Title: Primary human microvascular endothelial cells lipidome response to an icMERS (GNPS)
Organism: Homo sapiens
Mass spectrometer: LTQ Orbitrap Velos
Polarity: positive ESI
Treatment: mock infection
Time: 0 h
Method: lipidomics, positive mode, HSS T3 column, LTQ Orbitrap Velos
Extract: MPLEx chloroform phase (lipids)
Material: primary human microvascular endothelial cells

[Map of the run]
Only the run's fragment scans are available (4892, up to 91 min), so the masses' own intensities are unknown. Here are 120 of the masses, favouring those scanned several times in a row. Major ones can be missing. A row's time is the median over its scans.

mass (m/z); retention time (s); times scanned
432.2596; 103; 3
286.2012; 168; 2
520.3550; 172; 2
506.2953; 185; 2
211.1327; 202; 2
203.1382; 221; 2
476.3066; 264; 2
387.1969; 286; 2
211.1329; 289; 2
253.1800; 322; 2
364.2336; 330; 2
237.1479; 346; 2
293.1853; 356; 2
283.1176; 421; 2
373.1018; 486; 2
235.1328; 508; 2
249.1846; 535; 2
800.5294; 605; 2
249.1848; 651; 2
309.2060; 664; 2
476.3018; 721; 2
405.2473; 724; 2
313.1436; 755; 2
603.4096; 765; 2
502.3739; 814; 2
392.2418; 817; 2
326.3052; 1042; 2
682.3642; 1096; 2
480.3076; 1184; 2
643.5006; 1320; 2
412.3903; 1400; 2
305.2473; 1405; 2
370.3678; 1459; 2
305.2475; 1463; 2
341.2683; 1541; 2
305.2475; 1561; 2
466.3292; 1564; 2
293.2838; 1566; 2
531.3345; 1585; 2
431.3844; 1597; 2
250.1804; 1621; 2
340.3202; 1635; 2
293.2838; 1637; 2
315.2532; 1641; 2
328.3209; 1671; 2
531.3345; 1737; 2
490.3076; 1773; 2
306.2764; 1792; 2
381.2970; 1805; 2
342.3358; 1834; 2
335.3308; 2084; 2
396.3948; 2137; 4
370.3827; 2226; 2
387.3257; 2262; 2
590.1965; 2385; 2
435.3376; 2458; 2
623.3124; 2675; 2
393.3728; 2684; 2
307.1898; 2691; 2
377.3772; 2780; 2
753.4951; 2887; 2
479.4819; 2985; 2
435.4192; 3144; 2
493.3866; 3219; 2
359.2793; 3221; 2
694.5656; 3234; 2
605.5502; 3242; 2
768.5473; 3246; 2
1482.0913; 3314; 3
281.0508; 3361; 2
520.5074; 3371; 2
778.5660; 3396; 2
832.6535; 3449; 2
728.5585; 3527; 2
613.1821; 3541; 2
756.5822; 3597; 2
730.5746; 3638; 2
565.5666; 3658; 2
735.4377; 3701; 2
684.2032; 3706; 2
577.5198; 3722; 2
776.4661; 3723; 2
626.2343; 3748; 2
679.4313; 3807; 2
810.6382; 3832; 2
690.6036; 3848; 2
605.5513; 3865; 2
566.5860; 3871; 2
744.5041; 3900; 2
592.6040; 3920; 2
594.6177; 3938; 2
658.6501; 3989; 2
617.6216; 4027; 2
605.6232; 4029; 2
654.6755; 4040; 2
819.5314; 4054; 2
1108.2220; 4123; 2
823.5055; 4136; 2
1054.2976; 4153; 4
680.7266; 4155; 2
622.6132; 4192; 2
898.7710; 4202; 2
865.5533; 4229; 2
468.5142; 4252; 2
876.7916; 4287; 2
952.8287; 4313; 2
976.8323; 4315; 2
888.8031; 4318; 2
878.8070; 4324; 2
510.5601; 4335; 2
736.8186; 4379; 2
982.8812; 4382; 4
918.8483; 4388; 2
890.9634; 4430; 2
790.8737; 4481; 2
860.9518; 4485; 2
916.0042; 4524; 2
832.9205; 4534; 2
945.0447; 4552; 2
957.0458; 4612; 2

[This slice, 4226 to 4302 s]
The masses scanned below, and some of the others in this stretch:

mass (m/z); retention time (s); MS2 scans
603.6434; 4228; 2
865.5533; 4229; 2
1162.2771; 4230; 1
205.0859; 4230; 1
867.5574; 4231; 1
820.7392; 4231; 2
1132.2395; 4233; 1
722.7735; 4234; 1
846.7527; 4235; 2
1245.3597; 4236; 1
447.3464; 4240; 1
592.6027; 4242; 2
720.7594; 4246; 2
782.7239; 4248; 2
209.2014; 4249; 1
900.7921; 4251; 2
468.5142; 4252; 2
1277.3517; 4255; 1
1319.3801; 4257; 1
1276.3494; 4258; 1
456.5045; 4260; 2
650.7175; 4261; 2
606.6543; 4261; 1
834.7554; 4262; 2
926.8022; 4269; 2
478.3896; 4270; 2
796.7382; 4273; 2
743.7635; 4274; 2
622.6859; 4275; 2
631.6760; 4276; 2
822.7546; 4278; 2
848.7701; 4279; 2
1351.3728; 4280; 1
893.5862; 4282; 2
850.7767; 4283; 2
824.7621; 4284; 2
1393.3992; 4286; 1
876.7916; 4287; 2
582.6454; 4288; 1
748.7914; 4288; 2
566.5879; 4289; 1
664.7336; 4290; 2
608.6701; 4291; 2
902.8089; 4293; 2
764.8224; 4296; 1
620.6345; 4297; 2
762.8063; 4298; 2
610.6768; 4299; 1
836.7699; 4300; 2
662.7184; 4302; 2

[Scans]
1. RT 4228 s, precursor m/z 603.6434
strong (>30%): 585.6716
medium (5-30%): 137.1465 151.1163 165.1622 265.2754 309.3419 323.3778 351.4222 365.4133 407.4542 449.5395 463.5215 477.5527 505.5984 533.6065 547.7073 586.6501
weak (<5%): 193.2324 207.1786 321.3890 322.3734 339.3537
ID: Best ion formula, uncertain: C42H83O+. A better scan would help confirm this.

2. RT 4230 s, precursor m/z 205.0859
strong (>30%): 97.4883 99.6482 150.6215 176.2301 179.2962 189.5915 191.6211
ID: Best ion formula, uncertain: C12H13O3+. A better scan would help confirm this. Some main peaks are unassigned, so the spectrum may be mixed.

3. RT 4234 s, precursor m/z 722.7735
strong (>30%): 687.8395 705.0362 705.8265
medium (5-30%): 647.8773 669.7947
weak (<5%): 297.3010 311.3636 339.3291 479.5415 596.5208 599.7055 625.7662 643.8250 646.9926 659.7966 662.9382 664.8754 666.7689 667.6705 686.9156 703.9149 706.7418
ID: Best ion formula, uncertain: C48H100NO2+. A better scan would help confirm this. Some main peaks are unassigned, so the spectrum may be mixed.

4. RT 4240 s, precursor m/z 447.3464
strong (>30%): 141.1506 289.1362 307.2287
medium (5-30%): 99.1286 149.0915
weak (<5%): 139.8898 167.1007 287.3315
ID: Best ion formula, uncertain: C28H47O4+. Some main peaks are unassigned, so the spectrum may be mixed.

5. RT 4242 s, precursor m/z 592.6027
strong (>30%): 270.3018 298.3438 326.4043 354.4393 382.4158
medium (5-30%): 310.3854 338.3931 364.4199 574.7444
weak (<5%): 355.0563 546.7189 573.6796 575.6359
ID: Best ion formula, uncertain: C39H78NO2+. A better scan would help confirm this.

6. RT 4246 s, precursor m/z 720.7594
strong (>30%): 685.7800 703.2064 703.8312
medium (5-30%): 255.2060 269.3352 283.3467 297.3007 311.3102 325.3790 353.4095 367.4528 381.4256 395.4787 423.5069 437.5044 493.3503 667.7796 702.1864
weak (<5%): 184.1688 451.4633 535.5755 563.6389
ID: Best ion formula, uncertain: C48H98NO2+. A better scan would help confirm this. Some main peaks are unassigned, so the spectrum may be mixed.

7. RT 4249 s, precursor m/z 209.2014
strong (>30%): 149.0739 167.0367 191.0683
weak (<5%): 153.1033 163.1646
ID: Composition C13H25N2+; not identified further. A better scan would help confirm this. Some main peaks are unassigned, so the spectrum may be mixed.

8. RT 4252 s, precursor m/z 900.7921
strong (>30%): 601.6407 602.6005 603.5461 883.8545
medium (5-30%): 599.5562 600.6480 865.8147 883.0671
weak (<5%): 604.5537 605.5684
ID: Best ion formula, uncertain: C57H104NO6+. The selected precursor is its M+2 isotope peak.

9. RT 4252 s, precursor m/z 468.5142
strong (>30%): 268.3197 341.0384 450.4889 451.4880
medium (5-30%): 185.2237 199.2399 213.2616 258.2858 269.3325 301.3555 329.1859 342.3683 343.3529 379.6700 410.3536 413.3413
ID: Composition C31H66NO+; not identified further. A better scan would help confirm this. Some main peaks are unassigned, so the spectrum may be mixed.

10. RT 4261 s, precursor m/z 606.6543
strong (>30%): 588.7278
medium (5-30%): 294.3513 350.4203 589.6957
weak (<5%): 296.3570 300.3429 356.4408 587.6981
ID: Likely inorganic or metal-containing ion. A better scan would help confirm this.

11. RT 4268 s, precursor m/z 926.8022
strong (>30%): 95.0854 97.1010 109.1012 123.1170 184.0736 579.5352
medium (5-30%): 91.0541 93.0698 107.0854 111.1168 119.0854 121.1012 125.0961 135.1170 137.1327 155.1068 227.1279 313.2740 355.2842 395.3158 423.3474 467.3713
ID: Low-mass fragments fit 155.1068 C9H15O2+, 137.1327 C10H17+, 135.1170 C10H15+, 125.0961 C8H13O+, 123.1170 C9H15+, 121.1012 C9H13+, 119.0854 C9H11+, 111.1168 C8H15+, 109.1012 C8H13+, 107.0854 C8H11+, 97.1010 C7H13+, 95.0854 C7H11+, 93.0698 C7H9+, 91.0541 C7H7+. Often a marker: 91.0541 (benzyl or tropylium); isomers are possible.

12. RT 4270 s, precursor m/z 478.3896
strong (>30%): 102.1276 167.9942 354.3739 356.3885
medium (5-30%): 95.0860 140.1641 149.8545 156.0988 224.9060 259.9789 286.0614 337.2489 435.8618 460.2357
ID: Best ion formula, uncertain: C29H52NO4+.

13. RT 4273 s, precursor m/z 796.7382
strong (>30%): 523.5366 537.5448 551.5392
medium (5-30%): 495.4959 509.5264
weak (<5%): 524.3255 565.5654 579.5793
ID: Composition C49H98NO6+; not identified further. A better scan would help confirm this.

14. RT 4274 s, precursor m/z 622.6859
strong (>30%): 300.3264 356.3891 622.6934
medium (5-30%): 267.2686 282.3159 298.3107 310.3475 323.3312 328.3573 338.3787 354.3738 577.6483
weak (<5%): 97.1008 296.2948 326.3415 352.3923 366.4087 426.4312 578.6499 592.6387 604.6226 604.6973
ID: Tentative formulas, best first: C42H88NO+, score 0.84. Under C42H88NO+: fragment formulas: 356.3891 C23H50NO+, 354.3738 C23H48NO+, 338.3787 C23H48N+, 328.3573 C21H46NO+, 323.3312 C22H43O+, 310.3475 C21H44N+, 300.3264 C19H42NO+, 298.3107 C19H40NO+, 282.3159 C19H40N+, 267.2686 C18H35O+.

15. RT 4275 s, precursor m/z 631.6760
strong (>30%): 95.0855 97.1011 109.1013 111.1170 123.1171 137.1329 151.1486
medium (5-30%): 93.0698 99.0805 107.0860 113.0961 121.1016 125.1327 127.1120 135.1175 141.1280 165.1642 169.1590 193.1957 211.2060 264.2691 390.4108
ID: Best ion formula, uncertain: C44H87O+.
Annotated peaks:
  93.0698: C7H9+
  95.0855: C7H11+
  97.1011: C7H13+
  99.0805: C6H11O+
  107.0860: C8H11+
  109.1013: C8H13+
  111.1170: C8H15+
  113.0961: C7H13O+
  121.1016: C9H13+
  123.1171: C9H15+
  125.1327: C9H17+
  127.1120: C8H15O+
  135.1175: C10H15+
  137.1329: C10H17+
  141.1280: C9H17O+
  151.1486: C11H19+
  165.1642: C12H21+
  169.1590: C11H21O+
  193.1957: C14H25+
  211.2060: C14H27O+

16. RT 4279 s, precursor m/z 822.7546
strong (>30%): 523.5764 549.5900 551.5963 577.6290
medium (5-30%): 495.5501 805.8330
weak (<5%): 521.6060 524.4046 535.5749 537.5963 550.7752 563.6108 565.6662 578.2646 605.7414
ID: Composition C51H100NO6+; not identified further. A better scan would help confirm this.

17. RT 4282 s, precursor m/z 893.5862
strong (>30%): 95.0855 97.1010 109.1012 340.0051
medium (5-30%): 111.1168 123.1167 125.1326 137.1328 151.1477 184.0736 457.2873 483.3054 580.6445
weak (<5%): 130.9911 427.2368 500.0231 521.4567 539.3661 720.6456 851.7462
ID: Low-mass fragments fit 151.1477 C11H19+, 137.1328 C10H17+, 125.1326 C9H17+, 123.1167 C9H15+, 111.1168 C8H15+, 109.1012 C8H13+, 97.1010 C7H13+, 95.0855 C7H11+.

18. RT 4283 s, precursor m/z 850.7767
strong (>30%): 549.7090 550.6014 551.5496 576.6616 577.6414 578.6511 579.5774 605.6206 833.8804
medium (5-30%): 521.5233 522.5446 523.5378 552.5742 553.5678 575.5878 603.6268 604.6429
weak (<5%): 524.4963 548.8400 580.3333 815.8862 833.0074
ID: Best ion formula, uncertain: C53H102NO6+. The selected precursor is its M+2 isotope peak.

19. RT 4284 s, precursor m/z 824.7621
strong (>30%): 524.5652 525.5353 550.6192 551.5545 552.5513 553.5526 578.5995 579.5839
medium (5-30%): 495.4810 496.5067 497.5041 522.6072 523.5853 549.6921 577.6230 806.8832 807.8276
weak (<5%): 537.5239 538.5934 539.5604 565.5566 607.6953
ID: Best ion formula, uncertain: C51H100NO6+. The selected precursor is its M+2 isotope peak.

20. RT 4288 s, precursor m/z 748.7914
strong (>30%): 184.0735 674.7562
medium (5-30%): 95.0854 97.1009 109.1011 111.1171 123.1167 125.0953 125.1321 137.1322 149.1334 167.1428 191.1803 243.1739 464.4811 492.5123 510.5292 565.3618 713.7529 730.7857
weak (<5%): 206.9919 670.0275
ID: Neutral losses: H2O + NH3 to 713.7529. Low-mass fragments fit 137.1322 C10H17+, 125.1321 C9H17+, 123.1167 C9H15+, 111.1171 C8H15+, 109.1011 C8H13+, 97.1009 C7H13+, 95.0854 C7H11+.

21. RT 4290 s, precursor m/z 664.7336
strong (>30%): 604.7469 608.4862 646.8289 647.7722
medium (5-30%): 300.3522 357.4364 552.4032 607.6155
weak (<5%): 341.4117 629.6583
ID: Likely inorganic or metal-containing ion.

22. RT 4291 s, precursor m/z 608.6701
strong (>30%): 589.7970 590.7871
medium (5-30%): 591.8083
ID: Best ion formula, uncertain: C41H86NO+.

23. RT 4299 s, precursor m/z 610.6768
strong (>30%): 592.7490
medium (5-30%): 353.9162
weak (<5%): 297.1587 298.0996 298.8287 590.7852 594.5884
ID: Likely inorganic or metal-containing ion.

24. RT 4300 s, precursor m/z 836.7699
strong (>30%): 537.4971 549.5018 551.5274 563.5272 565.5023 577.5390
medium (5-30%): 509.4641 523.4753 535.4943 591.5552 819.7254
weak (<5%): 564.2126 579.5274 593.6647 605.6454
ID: Best ion formula, uncertain: C52H102NO6+. A better scan would help confirm this.

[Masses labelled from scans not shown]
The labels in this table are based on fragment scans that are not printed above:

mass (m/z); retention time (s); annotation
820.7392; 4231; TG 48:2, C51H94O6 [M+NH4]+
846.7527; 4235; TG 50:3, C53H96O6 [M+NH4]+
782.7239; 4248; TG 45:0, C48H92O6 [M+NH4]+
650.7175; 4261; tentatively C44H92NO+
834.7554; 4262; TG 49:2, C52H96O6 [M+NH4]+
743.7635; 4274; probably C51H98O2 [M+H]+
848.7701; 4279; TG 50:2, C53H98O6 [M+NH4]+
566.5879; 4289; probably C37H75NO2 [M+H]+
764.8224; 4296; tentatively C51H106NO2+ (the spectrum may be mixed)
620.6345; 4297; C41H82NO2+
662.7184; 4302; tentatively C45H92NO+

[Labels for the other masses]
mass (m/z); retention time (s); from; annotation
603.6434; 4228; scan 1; tentatively C42H83O+
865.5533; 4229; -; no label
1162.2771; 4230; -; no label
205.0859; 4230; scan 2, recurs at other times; tentatively C12H13O3+ (the spectrum may be mixed) (perhaps background, or a peak's tail)
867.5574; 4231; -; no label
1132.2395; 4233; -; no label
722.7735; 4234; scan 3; tentatively C48H100NO2+ (the spectrum may be mixed)
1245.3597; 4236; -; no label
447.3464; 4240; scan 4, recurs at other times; tentatively C28H47O4+ (the spectrum may be mixed) (perhaps background, or a peak's tail)
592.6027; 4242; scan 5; tentatively C39H78NO2+
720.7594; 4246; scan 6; tentatively C48H98NO2+ (the spectrum may be mixed)
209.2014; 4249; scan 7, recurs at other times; probably C13H25N2+ (the spectrum may be mixed) (perhaps background, or a peak's tail)
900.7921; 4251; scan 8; perhaps an isotope peak of C57H104NO6+
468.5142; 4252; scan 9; probably C31H66NO+ (the spectrum may be mixed)
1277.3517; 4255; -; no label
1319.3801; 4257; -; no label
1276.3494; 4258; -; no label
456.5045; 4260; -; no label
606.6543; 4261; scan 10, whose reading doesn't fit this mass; no label
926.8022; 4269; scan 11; no label
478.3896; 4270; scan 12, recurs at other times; tentatively C29H52NO4+ (perhaps background, or a peak's tail)
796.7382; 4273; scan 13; probably C49H98NO6+
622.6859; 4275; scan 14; no label
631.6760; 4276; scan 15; tentatively C44H87O+
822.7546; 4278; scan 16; probably C51H100NO6+
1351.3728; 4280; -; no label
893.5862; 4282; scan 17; no label
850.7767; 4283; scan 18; perhaps an isotope peak of C53H102NO6+
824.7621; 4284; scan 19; perhaps an isotope peak of C51H100NO6+
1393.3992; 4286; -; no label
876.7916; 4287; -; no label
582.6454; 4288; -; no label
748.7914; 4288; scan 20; no label
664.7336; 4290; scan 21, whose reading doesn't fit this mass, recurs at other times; no label (perhaps background, or a peak's tail)
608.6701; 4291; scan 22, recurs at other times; tentatively C41H86NO+ (perhaps background, or a peak's tail)
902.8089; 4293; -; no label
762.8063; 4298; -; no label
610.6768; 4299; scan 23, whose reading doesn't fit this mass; no label
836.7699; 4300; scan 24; tentatively C52H102NO6+